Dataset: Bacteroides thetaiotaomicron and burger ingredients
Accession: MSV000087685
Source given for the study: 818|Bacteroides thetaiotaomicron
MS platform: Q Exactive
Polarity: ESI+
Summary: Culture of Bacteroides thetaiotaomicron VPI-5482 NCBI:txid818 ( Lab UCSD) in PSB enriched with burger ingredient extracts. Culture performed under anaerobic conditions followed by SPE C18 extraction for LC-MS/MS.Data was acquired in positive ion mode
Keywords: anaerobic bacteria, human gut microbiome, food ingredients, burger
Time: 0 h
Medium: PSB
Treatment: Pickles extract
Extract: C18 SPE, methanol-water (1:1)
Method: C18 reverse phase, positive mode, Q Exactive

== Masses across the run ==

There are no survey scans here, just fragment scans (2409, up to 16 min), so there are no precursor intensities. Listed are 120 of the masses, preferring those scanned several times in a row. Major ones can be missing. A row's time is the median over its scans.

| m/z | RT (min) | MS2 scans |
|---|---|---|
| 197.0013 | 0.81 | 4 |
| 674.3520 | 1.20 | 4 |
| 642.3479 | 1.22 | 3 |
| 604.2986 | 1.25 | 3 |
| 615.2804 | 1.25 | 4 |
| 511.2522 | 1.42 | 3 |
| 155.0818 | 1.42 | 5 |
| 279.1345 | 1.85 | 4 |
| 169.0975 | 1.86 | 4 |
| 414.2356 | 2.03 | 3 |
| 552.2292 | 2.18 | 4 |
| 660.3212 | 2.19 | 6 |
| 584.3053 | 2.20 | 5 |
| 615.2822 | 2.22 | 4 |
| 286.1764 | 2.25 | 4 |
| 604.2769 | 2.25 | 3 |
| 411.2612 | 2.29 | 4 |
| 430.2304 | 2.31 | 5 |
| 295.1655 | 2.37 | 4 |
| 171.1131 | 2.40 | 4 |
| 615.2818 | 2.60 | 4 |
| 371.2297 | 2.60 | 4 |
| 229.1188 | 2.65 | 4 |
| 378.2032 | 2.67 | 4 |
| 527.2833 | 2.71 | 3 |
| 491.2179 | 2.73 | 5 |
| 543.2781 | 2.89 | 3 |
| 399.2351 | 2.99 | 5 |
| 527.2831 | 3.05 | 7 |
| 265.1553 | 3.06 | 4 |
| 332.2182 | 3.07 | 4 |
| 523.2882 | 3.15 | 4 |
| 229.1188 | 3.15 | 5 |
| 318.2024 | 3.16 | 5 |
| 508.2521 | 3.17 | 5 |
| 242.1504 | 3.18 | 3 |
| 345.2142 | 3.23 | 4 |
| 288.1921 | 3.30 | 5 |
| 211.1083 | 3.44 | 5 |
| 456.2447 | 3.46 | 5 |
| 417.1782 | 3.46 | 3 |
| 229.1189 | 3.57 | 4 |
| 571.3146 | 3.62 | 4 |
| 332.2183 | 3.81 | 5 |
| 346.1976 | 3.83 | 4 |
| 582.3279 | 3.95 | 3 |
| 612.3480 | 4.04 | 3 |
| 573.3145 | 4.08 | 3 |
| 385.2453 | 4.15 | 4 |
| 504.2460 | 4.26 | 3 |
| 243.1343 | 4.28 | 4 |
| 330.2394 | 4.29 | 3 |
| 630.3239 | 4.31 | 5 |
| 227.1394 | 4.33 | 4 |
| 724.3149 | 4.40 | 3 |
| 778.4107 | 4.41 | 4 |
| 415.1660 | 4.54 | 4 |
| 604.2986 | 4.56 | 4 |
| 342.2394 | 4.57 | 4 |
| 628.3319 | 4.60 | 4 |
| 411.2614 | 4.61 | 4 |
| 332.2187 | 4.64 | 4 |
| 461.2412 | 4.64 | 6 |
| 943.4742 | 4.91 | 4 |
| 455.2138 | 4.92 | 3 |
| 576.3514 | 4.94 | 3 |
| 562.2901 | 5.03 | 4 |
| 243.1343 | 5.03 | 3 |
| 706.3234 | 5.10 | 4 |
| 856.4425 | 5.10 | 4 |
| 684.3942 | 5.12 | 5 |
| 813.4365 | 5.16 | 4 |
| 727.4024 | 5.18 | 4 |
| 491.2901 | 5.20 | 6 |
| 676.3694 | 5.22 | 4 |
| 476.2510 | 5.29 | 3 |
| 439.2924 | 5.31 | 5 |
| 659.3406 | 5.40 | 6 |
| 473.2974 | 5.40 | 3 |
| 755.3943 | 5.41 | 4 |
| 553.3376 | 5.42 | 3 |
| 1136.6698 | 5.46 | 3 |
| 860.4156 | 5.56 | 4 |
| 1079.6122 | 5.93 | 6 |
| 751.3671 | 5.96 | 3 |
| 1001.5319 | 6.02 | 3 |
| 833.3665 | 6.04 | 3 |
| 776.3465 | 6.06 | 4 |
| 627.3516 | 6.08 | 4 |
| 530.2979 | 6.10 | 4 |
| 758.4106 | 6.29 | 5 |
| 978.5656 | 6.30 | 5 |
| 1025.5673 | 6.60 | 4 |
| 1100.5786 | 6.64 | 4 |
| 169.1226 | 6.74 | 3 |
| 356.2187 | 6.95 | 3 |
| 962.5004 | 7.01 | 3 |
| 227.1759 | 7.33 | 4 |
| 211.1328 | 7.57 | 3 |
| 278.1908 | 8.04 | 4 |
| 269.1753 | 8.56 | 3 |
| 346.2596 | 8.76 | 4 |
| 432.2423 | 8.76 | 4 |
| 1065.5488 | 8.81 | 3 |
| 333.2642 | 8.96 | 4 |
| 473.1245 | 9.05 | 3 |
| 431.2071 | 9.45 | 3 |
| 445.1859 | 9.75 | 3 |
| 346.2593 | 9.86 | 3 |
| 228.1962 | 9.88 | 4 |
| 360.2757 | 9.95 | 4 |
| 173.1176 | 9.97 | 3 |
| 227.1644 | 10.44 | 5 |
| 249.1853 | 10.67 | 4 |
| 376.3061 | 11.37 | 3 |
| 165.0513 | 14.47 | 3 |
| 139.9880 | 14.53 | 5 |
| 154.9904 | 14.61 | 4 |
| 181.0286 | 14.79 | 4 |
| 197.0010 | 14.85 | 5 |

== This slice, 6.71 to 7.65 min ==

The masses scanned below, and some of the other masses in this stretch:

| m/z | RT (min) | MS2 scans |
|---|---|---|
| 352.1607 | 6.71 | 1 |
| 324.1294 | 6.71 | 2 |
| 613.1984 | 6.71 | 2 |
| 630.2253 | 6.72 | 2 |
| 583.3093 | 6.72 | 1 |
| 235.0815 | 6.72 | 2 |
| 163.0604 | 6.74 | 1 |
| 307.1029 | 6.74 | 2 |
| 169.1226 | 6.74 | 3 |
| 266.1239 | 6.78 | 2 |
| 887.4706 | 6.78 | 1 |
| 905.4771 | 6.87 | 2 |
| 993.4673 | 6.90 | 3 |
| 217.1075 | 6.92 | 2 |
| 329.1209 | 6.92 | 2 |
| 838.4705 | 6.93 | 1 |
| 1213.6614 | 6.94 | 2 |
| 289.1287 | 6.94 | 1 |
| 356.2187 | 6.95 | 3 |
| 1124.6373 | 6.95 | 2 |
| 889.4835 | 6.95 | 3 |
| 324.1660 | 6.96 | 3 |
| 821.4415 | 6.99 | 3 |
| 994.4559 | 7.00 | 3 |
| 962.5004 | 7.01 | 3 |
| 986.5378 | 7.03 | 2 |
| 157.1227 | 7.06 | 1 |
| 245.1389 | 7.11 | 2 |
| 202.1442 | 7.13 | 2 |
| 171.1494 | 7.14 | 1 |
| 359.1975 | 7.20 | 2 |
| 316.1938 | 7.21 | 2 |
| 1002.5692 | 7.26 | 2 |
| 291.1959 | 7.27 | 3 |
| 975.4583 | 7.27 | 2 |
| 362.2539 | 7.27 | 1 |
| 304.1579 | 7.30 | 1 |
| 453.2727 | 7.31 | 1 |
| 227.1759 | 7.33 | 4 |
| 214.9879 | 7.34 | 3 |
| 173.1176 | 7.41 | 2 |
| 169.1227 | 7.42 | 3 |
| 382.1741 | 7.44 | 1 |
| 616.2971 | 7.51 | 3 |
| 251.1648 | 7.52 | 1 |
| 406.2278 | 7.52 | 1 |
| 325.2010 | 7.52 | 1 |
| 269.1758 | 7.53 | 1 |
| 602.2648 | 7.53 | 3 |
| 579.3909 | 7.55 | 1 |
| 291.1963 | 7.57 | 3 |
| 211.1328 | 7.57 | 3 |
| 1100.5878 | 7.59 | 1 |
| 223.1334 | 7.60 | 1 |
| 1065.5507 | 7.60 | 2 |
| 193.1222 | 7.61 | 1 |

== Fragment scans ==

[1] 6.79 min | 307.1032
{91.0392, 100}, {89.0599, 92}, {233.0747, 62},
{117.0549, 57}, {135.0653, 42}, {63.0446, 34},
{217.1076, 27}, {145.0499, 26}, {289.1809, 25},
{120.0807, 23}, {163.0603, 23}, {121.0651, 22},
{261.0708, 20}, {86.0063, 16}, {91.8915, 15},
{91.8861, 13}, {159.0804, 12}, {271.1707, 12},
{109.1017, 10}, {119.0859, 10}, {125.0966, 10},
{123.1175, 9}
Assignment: Precursor loses C6H10O5 to 145.0499. Fragments with one fitting formula: 163.0603 C6H11O5+, 145.0499 C6H9O4+, 135.0653 C5H11O4+, 120.0807 C8H10N+, 117.0549 C5H9O3+, 91.0392 C3H7O3+, 89.0599 C4H9O2+, 63.0446 C2H7O2+. Often a marker: 163.0603 (hexose oxonium), 120.0807 (phenylalanine immonium), 89.0599 (polyethylene glycol unit); isomers are possible.

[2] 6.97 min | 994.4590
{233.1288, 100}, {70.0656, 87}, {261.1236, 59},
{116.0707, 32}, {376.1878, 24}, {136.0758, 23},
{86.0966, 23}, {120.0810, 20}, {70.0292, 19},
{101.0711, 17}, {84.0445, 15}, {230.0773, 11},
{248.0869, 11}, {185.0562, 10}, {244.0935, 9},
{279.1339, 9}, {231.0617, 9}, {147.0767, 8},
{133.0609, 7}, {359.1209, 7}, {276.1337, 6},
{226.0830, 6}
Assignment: Fragments with one fitting formula: 147.0767 C5H11N2O3+, 136.0758 C8H10NO+, 120.0810 C8H10N+, 116.0707 C5H10NO2+, 101.0711 C4H9N2O+, 86.0966 C5H12N+, 84.0445 C4H6NO+, 70.0656 C4H8N+, 70.0292 C3H4NO+. Often a marker: 136.0758 (tyrosine immonium), 120.0810 (phenylalanine immonium), 84.0445 (glutamate or glutamine fragment); isomers are possible.

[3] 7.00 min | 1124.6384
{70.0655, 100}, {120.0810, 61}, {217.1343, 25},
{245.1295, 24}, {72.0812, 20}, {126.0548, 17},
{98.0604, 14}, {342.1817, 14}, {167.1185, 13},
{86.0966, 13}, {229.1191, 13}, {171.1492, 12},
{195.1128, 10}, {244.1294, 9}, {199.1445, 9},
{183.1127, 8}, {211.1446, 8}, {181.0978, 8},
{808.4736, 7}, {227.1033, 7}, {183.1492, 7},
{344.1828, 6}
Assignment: Fragments with one fitting formula: 171.1492 C9H19N2O+, 167.1185 C9H15N2O+, 126.0548 C6H8NO2+, 120.0810 C8H10N+, 98.0604 C5H8NO+, 86.0966 C5H12N+, 72.0812 C4H10N+, 70.0655 C4H8N+. Often a marker: 120.0810 (phenylalanine immonium), 70.0655 (proline immonium); isomers are possible.

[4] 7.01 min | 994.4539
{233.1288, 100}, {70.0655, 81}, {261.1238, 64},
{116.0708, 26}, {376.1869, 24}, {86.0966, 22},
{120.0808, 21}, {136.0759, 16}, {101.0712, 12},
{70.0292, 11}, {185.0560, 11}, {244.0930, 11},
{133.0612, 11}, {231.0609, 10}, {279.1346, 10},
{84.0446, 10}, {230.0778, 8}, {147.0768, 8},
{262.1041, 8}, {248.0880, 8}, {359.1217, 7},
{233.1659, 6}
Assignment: Fragments with one fitting formula: 147.0768 C5H11N2O3+, 136.0759 C8H10NO+, 120.0808 C8H10N+, 116.0708 C5H10NO2+, 101.0712 C4H9N2O+, 86.0966 C5H12N+, 84.0446 C4H6NO+, 70.0655 C4H8N+, 70.0292 C3H4NO+. Often a marker: 136.0759 (tyrosine immonium), 120.0808 (phenylalanine immonium), 86.0966 (leucine or isoleucine immonium); isomers are possible.

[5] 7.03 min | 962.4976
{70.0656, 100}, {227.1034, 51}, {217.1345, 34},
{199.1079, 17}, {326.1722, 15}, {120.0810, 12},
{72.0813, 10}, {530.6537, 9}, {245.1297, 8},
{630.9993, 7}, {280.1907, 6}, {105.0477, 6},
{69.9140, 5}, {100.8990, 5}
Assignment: C48H68N9O12+; most likely C48H67N9O12 as [M+H]+. No structure assigned. Confidence 0.89.
Ranked candidates for C48H67N9O12 [M+H]+: CC(NC(=O)C(N)C(C)C)C(=O)N1CCCC1C(=O)NC(Cc1ccccc1)C(=O)N1CCCC1C(=O)NC(CCC(=O)O)C(=O)NC(C(=O)NC(Cc1ccccc1)C(=O)NCC(=O)O)C(C)C (in silico), p=0.10 | something else, p=0.90
Annotated peaks: 70.0656 C4H8N+ | 72.0813 C4H10N+ | 120.0810 C8H10N+ | 199.1079 C9H15N2O3+ | 217.1345 C13H17N2O+ | 245.1297 C14H17N2O2+ | 280.1907 C16H26NO3+

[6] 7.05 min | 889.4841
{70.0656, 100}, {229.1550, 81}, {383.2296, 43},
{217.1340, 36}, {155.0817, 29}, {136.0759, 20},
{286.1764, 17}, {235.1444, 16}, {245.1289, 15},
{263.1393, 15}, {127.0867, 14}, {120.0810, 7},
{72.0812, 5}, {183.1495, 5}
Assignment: [M+H]+ of C46H64N8O10; a weak lead is CCC(C)C(NC(=O)C1CCCN1C(=O)CNC(=O)C1CCCN1C(=O)C(Cc1ccccc1)NC(=O)C1CCCN1C(=O)C(Cc1ccc(O)cc1)NC(=O)C(N)C(C)C)C(=O)O or something close to it. Confidence 0.52. Class: Carboxylic acids and derivatives.
Ranked candidates for C46H64N8O10 [M+H]+: CCC(C)C(NC(=O)C1CCCN1C(=O)CNC(=O)C1CCCN1C(=O)C(Cc1ccccc1)NC(=O)C1CCCN1C(=O)C(Cc1ccc(O)cc1)NC(=O)C(N)C(C)C)C(=O)O, p=0.23 | CCC(C)C(NC(=O)C1CCCN1C(=O)CNC(=O)C1CCCN1C(=O)C(Cc1ccccc1)NC(=O)C1CCCN1C(=O)C(NC(=O)C(N)Cc1ccc(O)cc1)C(C)C)C(=O)O (in silico), p=0.03 | something else, p=0.74
Annotated peaks: 70.0656 C4H8N+ | 72.0812 C4H10N+ | 120.0810 C8H10N+ | 127.0867 C6H11N2O+ | 136.0759 C8H10NO+ | 155.0817 C7H11N2O2+ | 183.1495 C10H19N2O+ | 217.1340 C13H17N2O+ | 229.1550 C11H21N2O3+ | 235.1444 C13H19N2O2+ | 245.1289 C14H17N2O2+ | 263.1393 C14H19N2O3+ | 286.1764 C13H24N3O4+

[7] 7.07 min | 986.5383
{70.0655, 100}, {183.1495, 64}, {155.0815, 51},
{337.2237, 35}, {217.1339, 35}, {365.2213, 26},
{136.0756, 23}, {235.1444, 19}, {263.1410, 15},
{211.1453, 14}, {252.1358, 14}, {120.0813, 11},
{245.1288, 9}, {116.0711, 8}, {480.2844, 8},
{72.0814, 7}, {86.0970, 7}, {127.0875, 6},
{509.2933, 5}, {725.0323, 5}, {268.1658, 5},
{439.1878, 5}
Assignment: [M+H]+ of C51H71N9O11; a weak lead is CCC(C)C(NC(=O)C1CCCN1C(=O)CNC(=O)C1CCCN1C(=O)C(Cc1ccccc1)NC(=O)C1CCCN1C(=O)C(Cc1ccc(O)cc1)NC(=O)C(N)C(C)C)C(=O)N1CCCC1C(=O)O or something close to it. Confidence 0.52.
Ranked candidates for C51H71N9O11 [M+H]+: CCC(C)C(NC(=O)C1CCCN1C(=O)CNC(=O)C1CCCN1C(=O)C(Cc1ccccc1)NC(=O)C1CCCN1C(=O)C(Cc1ccc(O)cc1)NC(=O)C(N)C(C)C)C(=O)N1CCCC1C(=O)O, p=0.35 | something else, p=0.65
Annotated peaks: 70.0655 C4H8N+ | 72.0814 C4H10N+ | 86.0970 C5H12N+ | 116.0711 C5H10NO2+ | 120.0813 C8H10N+ | 127.0875 C6H11N2O+ | 136.0756 C8H10NO+ | 155.0815 C7H11N2O2+ | 183.1495 C10H19N2O+ | 211.1453 C11H19N2O2+ | 217.1339 C13H17N2O+ | 235.1444 C13H19N2O2+ | 245.1288 C14H17N2O2+ | 252.1358 C14H20O4+• | 268.1658 C13H22N3O3+ | 480.2844 C24H34N9O2+

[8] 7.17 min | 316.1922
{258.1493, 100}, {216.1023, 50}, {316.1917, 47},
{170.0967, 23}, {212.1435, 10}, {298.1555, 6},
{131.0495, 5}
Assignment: Tentative composition C19H26NO3+. Confidence 0.65.
Annotated peaks: 131.0495 C9H7O+ (C10H19NO2 lost) | 170.0967 C12H12N+ (C7H14O3 lost) | 212.1435 C15H18N+ (C4H8O3 lost) | 216.1023 C13H14NO2+ (C6H12O lost) | 258.1493 C16H20NO2+ (C3H6O lost) | 316.1917 C19H26NO3+ precursor

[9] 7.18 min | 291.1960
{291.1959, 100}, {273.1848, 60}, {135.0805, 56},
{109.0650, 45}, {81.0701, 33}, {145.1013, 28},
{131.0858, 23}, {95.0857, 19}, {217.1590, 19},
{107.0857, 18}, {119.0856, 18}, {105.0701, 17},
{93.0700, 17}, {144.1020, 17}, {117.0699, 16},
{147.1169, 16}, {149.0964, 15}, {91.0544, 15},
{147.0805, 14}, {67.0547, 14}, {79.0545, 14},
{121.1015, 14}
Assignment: Precursor loses H2O to 273.1848. Fragments with one fitting formula: 149.0964 C10H13O+, 147.1169 C11H15+, 145.1013 C11H13+, 135.0805 C9H11O+, 131.0858 C10H11+, 121.1015 C9H13+, 119.0856 C9H11+, 117.0699 C9H9+, 109.0650 C7H9O+, 107.0857 C8H11+, 105.0701 C8H9+, 95.0857 C7H11+, 93.0700 C7H9+, 91.0544 C7H7+, 81.0701 C6H9+, 79.0545 C6H7+, 67.0547 C5H7+. Often a marker: 91.0544 (benzyl or tropylium); isomers are possible.

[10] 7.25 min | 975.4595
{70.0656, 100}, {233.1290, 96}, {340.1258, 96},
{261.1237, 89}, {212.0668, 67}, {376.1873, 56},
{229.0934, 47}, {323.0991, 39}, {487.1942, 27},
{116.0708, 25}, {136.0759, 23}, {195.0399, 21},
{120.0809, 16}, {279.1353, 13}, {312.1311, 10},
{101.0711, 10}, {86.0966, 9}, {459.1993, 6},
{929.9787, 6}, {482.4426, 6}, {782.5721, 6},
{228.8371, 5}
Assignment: C47H63N10O13+; most likely C47H62N10O13 as [M+H]+. No structure assigned. Confidence 0.86. Class: Polypeptides.
Annotated peaks: 70.0656 C4H8N+ | 86.0966 C5H12N+ | 101.0711 C4H9N2O+ | 116.0708 C5H10NO2+ | 120.0809 C8H10N+ | 136.0759 C8H10NO+ | 195.0399 C8H7N2O4+ | 212.0668 C8H10N3O4+ | 229.0934 C8H13N4O4+ | 233.1290 C13H17N2O2+ | 261.1237 C14H17N2O3+ | 323.0991 C13H15N4O6+ | 340.1258 C13H18N5O6+

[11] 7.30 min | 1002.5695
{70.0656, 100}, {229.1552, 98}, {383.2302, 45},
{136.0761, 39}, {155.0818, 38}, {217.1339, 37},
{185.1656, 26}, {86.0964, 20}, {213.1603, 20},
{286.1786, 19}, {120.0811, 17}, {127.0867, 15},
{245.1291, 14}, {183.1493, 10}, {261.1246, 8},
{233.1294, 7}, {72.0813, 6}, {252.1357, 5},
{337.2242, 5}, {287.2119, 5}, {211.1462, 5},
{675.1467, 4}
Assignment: C52H76N9O11+; most likely C52H75N9O11 as [M+H]+. No structure assigned. Confidence 0.78.
Annotated peaks: 70.0656 C4H8N+ | 72.0813 C4H10N+ | 86.0964 C5H12N+ | 120.0811 C8H10N+ | 127.0867 C6H11N2O+ | 136.0761 C8H10NO+ | 155.0818 C7H11N2O2+ | 183.1493 C10H19N2O+ | 185.1656 C10H21N2O+ | 213.1603 C11H21N2O2+ | 217.1339 C13H17N2O+ | 229.1552 C11H21N2O3+ | 233.1294 C13H17N2O2+ | 245.1291 C14H17N2O2+ | 261.1246 C14H17N2O3+ | 286.1786 C14H20N7+ | 287.2119 C18H27N2O+ | 337.2242 C17H29N4O3+

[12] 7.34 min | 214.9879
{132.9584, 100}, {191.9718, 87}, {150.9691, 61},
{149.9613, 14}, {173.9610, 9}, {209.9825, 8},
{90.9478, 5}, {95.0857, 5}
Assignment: Likely inorganic or metal-containing ion. Confidence 0.80.

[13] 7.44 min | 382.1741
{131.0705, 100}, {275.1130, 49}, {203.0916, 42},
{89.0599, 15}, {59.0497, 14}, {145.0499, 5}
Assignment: Fragments with one fitting formula: 131.0705 C6H11O3+, 89.0599 C4H9O2+, 59.0497 C3H7O+.

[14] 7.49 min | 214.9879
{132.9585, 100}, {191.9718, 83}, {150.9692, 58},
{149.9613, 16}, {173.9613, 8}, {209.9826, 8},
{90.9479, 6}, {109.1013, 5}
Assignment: Likely inorganic or metal-containing ion. Confidence 0.80.

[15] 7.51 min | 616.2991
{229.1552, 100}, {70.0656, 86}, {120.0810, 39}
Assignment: C30H42N5O9+; most likely C30H41N5O9 as [M+H]+. No structure assigned. Confidence 0.97.
Ranked candidates for C30H41N5O9 [M+H]+: CCC(C)C(NC(=O)C1CCCN1C(=O)C(Cc1ccccc1)NC(=O)C(CCC(=O)O)NC(=O)C1CCC(=O)N1)C(=O)O (in silico), p=0.12 | CC(C)CC(NC(=O)C1CCCN1C(=O)C(Cc1ccccc1)NC(=O)C(CCC(=O)O)NC(=O)C1CCC(=O)N1)C(=O)O (in silico), p=0.09 | something else, p=0.79
Annotated peaks: 70.0656 C4H8N+ | 120.0810 C8H10N+ | 229.1552 C11H21N2O3+

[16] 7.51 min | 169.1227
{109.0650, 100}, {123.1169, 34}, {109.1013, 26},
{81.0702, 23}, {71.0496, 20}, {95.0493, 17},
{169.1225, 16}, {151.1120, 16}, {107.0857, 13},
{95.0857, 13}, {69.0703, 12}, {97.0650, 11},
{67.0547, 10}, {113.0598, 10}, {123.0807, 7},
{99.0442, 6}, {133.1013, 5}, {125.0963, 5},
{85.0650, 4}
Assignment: Ion formula C10H17O2+; adduct and structure open. Confidence 1.00.
Annotated peaks: 67.0547 C5H7+ (C5H10O2 lost) | 69.0703 C5H9+ (C5H8O2 lost) | 71.0496 C4H7O+ (C6H10O lost) | 81.0702 C6H9+ (C4H8O2 lost) | 85.0650 C5H9O+ (C5H8O lost) | 95.0493 C6H7O+ (C4H10O lost) | 95.0857 C7H11+ (C3H6O2 lost) | 97.0650 C6H9O+ (C4H8O lost) | 99.0442 C5H7O2+ (C5H10 lost) | 107.0857 C8H11+ (C2H6O2 lost) | 109.0650 C7H9O+ (C3H8O lost) | 109.1013 C8H13+ (C2H4O2 lost) | 113.0598 C6H9O2+ (C4H8 lost) | 123.0807 C8H11O+ (C2H6O lost) | 123.1169 C9H15+ (CH2O2 lost) | 125.0963 C8H13O+ (C2H4O lost) | 133.1013 C10H13+ (2 H2O lost) | 151.1120 C10H15O+ (H2O lost) | 169.1225 C10H17O2+ precursor

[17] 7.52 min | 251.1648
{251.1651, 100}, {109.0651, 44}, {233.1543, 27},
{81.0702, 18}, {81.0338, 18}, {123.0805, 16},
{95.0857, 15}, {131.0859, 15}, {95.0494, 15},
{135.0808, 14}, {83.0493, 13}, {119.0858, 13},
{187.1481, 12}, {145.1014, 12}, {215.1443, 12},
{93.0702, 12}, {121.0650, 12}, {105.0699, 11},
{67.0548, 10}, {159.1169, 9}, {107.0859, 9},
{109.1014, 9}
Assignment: Ion formula C15H23O3+; adduct and structure open. Confidence 1.00.
Annotated peaks: 67.0548 C5H7+ (C10H16O3 lost) | 81.0338 C5H5O+ (C10H18O2 lost) | 81.0702 C6H9+ (C9H14O3 lost) | 83.0493 C5H7O+ (C10H16O2 lost) | 93.0702 C7H9+ (C8H14O3 lost) | 95.0494 C6H7O+ (C9H16O2 lost) | 95.0857 C7H11+ (C8H12O3 lost) | 105.0699 C8H9+ (C7H14O3 lost) | 107.0859 C8H11+ (C7H12O3 lost) | 109.0651 C7H9O+ (C8H14O2 lost) | 109.1014 C8H13+ (C7H10O3 lost) | 119.0858 C9H11+ (C6H12O3 lost) | 121.0650 C8H9O+ (C7H14O2 lost) | 123.0805 C8H11O+ (C7H12O2 lost) | 131.0859 C10H11+ (C5H12O3 lost) | 135.0808 C9H11O+ (C6H12O2 lost) | 145.1014 C11H13+ (C4H10O3 lost) | 159.1169 C12H15+ (C3H8O3 lost) | 187.1481 C14H19+ (CH2O2 + H2O lost) | 215.1443 C15H19O+ (2 H2O lost) | 233.1543 C15H21O2+ (H2O lost) | 251.1651 C15H23O3+ precursor

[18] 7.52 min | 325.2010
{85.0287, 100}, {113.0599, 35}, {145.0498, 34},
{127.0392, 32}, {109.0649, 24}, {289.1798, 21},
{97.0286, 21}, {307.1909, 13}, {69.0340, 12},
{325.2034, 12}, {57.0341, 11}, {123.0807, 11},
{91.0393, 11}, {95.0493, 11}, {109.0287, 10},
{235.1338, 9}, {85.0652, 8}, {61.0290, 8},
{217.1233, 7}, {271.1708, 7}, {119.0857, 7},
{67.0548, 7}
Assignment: Ion formula C18H29O5+; adduct and structure open. Confidence 0.98.
Annotated peaks: 57.0341 C3H5O+ | 61.0290 C2H5O2+ | 67.0548 C5H7+ | 69.0340 C4H5O+ | 85.0287 C4H5O2+ | 85.0652 C5H9O+ | 91.0393 C3H7O3+ | 95.0493 C6H7O+ | 97.0286 C5H5O2+ | 109.0287 C6H5O2+ | 109.0649 C7H9O+ | 113.0599 C6H9O2+ | 119.0857 C9H11+ | 123.0807 C8H11O+ | 127.0392 C6H7O3+ (C12H22O2 lost) | 145.0498 C6H9O4+ (C12H20O lost) | 235.1338 C14H19O3+ (C4H10O2 lost) | 289.1798 C18H25O3+ (2 H2O lost) | 307.1909 C18H27O4+ (H2O lost) | 325.2034 C18H29O5+ precursor

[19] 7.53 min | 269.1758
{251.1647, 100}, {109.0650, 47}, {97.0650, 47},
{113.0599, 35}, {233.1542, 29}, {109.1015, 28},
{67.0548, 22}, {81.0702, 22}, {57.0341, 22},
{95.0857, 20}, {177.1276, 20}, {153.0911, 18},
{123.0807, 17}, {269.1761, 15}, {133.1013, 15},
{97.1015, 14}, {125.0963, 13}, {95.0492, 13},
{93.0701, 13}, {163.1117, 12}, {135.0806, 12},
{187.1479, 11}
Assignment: Ion formula C15H25O4+; adduct and structure open. Confidence 1.00.
Annotated peaks: 57.0341 C3H5O+ | 67.0548 C5H7+ | 81.0702 C6H9+ (C9H16O4 lost) | 93.0701 C7H9+ (C8H16O4 lost) | 95.0492 C6H7O+ (C9H18O3 lost) | 95.0857 C7H11+ (C8H14O4 lost) | 97.0650 C6H9O+ (C9H16O3 lost) | 97.1015 C7H13+ (C8H12O4 lost) | 109.0650 C7H9O+ (C8H16O3 lost) | 109.1015 C8H13+ (C7H12O4 lost) | 113.0599 C6H9O2+ (C9H16O2 lost) | 123.0807 C8H11O+ (C7H14O3 lost) | 125.0963 C8H13O+ (C7H12O3 lost) | 133.1013 C10H13+ (C5H12O4 lost) | 135.0806 C9H11O+ (C6H14O3 lost) | 153.0911 C9H13O2+ (C6H12O2 lost) | 163.1117 C11H15O+ (C4H10O3 lost) | 177.1276 C12H17O+ (C3H8O3 lost) | 187.1479 C14H19+ | 233.1542 C15H21O2+ (2 H2O lost) | 251.1647 C15H23O3+ (H2O lost) | 269.1761 C15H25O4+ precursor

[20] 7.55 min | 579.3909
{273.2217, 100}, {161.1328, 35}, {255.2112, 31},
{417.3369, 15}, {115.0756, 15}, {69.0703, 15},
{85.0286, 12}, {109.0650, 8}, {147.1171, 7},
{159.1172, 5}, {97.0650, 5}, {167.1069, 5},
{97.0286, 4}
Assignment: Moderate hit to Timosaponin a1, CC1CCC2(OC1)OC1CC3C4CCC5CC(OC6OC(CO)C(O)C(O)C6O)CCC5(C)C4CCC3(C)C1C2C; C33H54O8 as [M+H]+. The formula is firmer than the structure. (Steroids and steroid derivatives).
Annotated peaks: 69.0703 C5H9+ | 85.0286 C4H5O2+ | 97.0286 C5H5O2+ | 115.0756 C6H11O2+ | 147.1171 C11H15+ | 159.1172 C12H15+ | 161.1328 C12H17+ | 255.2112 C19H27+ | 273.2217 C19H29O+

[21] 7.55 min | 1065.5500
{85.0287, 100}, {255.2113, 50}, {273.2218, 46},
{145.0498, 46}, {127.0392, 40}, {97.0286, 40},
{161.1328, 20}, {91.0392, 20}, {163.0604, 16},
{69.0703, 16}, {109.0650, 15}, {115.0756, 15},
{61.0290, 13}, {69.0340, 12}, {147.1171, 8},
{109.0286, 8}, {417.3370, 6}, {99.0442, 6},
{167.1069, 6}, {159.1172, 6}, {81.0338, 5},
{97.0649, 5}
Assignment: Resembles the [M+H]+ spectrum of Shatavarin I (CC(CCC1(O)OC2CC3C4CCC5CC(OC6OC(CO)C(OC7OC(C)C(O)C(O)C7O)C(O)C6OC6OC(CO)C(O)C(O)C6O)CCC5(C)C4CCC3(C)C2C1C)COC1OC(CO)C(O)C(O)C1O, m/z 1067.5633); the precursor differs by -H2. Formula C51H84O23, [M+H]+. The formula is firmer than the structure.
Annotated peaks: 81.0338 C5H5O+ | 85.0287 C4H5O2+ | 91.0392 C3H7O3+ | 97.0286 C5H5O2+ | 97.0649 C6H9O+ | 99.0442 C5H7O2+ | 109.0286 C6H5O2+ | 109.0650 C7H9O+ | 115.0756 C6H11O2+ | 127.0392 C6H7O3+ | 145.0498 C6H9O4+ | 147.1171 C11H15+ | 159.1172 C12H15+ | 161.1328 C12H17+ | 163.0604 C6H11O5+ | 167.1069 C10H15O2+ | 255.2113 C19H27+ | 273.2218 C19H29O+ | 417.3370 C27H45O3+

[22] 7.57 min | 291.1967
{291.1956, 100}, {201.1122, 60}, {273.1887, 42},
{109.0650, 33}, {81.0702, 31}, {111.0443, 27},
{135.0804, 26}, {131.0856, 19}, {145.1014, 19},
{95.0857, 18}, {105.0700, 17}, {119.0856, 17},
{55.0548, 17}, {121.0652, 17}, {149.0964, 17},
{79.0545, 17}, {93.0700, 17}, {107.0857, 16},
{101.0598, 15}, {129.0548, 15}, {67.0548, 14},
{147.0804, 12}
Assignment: Tentative composition C18H27O3+. Confidence 0.80.
Annotated peaks: 55.0548 C4H7+ | 67.0548 C5H7+ | 79.0545 C6H7+ | 81.0702 C6H9+ | 93.0700 C7H9+ (C11H18O3 lost) | 95.0857 C7H11+ (C11H16O3 lost) | 101.0598 C5H9O2+ (C13H18O lost) | 105.0700 C8H9+ (C10H18O3 lost) | 107.0857 C8H11+ (C10H16O3 lost) | 109.0650 C7H9O+ (C11H18O2 lost) | 111.0443 C6H7O2+ (C12H20O lost) | 119.0856 C9H11+ (C9H16O3 lost) | 121.0652 C8H9O+ (C10H18O2 lost) | 129.0548 C6H9O3+ (C12H18 lost) | 131.0856 C10H11+ (C8H16O3 lost) | 135.0804 C9H11O+ (C9H16O2 lost) | 145.1014 C11H13+ (C7H14O3 lost) | 147.0804 C10H11O+ (C8H16O2 lost) | 149.0964 C10H13O+ (C8H14O2 lost) | 291.1956 C18H27O3+ precursor

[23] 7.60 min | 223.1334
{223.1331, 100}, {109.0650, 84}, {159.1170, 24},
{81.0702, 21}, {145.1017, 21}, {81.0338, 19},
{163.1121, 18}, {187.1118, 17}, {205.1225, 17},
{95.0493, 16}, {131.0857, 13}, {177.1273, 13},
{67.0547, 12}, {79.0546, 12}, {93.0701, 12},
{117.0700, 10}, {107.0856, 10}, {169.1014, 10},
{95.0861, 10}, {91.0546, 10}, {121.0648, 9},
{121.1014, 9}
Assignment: Ion formula C13H19O3+; adduct and structure open. Confidence 1.00.
Annotated peaks: 67.0547 C5H7+ (C8H12O3 lost) | 79.0546 C6H7+ (C7H12O3 lost) | 81.0338 C5H5O+ (C8H14O2 lost) | 81.0702 C6H9+ (C7H10O3 lost) | 91.0546 C7H7+ (C6H12O3 lost) | 93.0701 C7H9+ (C6H10O3 lost) | 95.0493 C6H7O+ (C7H12O2 lost) | 95.0861 C7H11+ (C6H8O3 lost) | 107.0856 C8H11+ (C5H8O3 lost) | 109.0650 C7H9O+ (C6H10O2 lost) | 117.0700 C9H9+ (C4H10O3 lost) | 121.0648 C8H9O+ (C5H10O2 lost) | 121.1014 C9H13+ (C4H6O3 lost) | 131.0857 C10H11+ (C3H8O3 lost) | 145.1017 C11H13+ (C2H6O3 lost) | 159.1170 C12H15+ (CH2O2 + H2O lost) | 163.1121 C11H15O+ (C2H4O2 lost) | 169.1014 C13H13+ (3 H2O lost) | 177.1273 C12H17O+ (CH2O2 lost) | 187.1118 C13H15O+ (2 H2O lost) | 205.1225 C13H17O2+ (H2O lost) | 223.1331 C13H19O3+ precursor

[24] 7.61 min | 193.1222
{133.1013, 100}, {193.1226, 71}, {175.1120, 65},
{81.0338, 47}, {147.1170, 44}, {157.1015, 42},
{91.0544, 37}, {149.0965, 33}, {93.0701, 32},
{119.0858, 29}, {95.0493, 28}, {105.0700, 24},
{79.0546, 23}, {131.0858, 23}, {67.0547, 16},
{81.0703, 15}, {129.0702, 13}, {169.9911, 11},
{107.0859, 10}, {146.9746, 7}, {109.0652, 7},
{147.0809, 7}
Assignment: Ion formula C12H17O2+; adduct and structure open. This scan alone may not settle the call. Confidence 0.92.
Annotated peaks: 67.0547 C5H7+ (C7H10O2 lost) | 79.0546 C6H7+ (C6H10O2 lost) | 81.0338 C5H5O+ (C7H12O lost) | 81.0703 C6H9+ (C6H8O2 lost) | 91.0544 C7H7+ (C5H10O2 lost) | 93.0701 C7H9+ (C5H8O2 lost) | 95.0493 C6H7O+ (C6H10O lost) | 105.0700 C8H9+ (C4H8O2 lost) | 107.0859 C8H11+ (C4H6O2 lost) | 109.0652 C7H9O+ (C5H8O lost) | 119.0858 C9H11+ (C3H6O2 lost) | 129.0702 C10H9+ | 131.0858 C10H11+ (C2H6O2 lost) | 133.1013 C10H13+ (C2H4O2 lost) | 147.0809 C10H11O+ (C2H6O lost) | 147.1170 C11H15+ (CH2O2 lost) | 149.0965 C10H13O+ (C2H4O lost) | 157.1015 C12H13+ (2 H2O lost) | 175.1120 C12H15O+ (H2O lost) | 193.1226 C12H17O2+ precursor

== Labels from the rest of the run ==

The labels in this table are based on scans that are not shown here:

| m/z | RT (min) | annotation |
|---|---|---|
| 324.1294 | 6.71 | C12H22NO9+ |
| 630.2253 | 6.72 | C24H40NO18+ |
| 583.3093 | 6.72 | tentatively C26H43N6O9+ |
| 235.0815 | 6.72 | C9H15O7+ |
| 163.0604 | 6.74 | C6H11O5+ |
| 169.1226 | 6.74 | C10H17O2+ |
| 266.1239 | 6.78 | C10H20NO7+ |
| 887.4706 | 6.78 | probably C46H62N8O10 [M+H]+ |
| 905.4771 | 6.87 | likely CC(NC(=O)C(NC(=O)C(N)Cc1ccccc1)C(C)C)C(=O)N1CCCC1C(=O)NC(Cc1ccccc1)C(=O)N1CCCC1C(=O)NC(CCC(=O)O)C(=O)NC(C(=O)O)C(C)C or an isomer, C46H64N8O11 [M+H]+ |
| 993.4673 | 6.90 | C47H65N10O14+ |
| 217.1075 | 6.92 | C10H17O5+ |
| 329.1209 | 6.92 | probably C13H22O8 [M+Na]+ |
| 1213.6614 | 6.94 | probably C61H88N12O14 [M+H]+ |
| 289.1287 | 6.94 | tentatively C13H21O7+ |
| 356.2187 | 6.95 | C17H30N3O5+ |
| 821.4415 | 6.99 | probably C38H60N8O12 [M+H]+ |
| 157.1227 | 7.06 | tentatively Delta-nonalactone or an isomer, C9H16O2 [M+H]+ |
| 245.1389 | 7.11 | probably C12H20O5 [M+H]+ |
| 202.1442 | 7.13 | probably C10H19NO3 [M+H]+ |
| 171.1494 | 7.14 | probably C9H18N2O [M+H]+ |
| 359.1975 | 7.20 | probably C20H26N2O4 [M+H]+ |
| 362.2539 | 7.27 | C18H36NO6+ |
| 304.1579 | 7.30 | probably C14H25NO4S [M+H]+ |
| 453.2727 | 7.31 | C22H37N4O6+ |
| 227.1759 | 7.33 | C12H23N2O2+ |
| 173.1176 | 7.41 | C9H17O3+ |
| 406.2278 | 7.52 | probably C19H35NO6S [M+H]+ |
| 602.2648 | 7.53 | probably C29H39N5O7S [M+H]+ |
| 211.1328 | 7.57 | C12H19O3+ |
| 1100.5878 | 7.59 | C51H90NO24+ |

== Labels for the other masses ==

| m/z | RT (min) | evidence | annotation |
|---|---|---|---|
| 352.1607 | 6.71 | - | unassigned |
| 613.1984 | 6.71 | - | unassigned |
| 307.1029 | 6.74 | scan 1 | unassigned |
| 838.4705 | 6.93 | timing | probably [M+NH4]+ of the molecule that gives 821.4415 (C38H60N8O12) |
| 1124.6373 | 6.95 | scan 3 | unassigned |
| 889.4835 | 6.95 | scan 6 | tentatively CCC(C)C(NC(=O)C1CCCN1C(=O)CNC(=O)C1CCCN1C(=O)C(Cc1ccccc1)NC(=O)C1CCCN1C(=O)C(Cc1ccc(O)cc1)NC(=O)C(N)C(C)C)C(=O)O or an isomer, C46H64N8O10 [M+H]+ |
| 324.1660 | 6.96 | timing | probably [M+NH4]+ of the molecule that gives 329.1209 (C13H22O8) |
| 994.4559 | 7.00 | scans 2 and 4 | unassigned |
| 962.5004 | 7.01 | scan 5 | probably C48H67N9O12 [M+H]+ |
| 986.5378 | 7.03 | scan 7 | tentatively CCC(C)C(NC(=O)C1CCCN1C(=O)CNC(=O)C1CCCN1C(=O)C(Cc1ccccc1)NC(=O)C1CCCN1C(=O)C(Cc1ccc(O)cc1)NC(=O)C(N)C(C)C)C(=O)N1CCCC1C(=O)O or an isomer, C51H71N9O11 [M+H]+ |
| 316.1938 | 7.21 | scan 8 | tentatively C19H26NO3+ |
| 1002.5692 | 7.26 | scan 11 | probably C52H75N9O11 [M+H]+ |
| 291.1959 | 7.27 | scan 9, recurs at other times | unassigned (perhaps background, or a peak's tail) |
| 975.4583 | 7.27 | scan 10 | probably C47H62N10O13 [M+H]+ |
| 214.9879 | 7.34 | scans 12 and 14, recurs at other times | probably an inorganic or metal-containing ion (perhaps background, or a peak's tail) |
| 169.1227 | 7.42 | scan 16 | C10H17O2+ |
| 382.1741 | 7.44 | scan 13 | unassigned |
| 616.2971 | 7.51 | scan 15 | probably C30H41N5O9 [M+H]+ |
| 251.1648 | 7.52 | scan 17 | C15H23O3+ |
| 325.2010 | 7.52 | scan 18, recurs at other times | C18H29O5+ (perhaps background, or a peak's tail) |
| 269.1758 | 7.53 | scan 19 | C15H25O4+ |
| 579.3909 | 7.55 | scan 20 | tentatively Timosaponin a1 or an isomer, C33H54O8 [M+H]+ |
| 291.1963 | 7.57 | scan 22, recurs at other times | tentatively C18H27O3+ (perhaps background, or a peak's tail) |
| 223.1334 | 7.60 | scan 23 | C13H19O3+ |
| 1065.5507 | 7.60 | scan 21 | probably C51H84O23 [M+H]+ |
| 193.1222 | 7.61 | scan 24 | probably C12H17O2+ |

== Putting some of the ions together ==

- At 6.92 min, 2 masses probably come from one molecule, C13H22O8: 329.1209 [M+Na]+ and 324.1660 [M+NH4]+.
- At 6.99 min, 2 masses probably come from one molecule, C38H60N8O12: 821.4415 [M+H]+ and 838.4705 [M+NH4]+.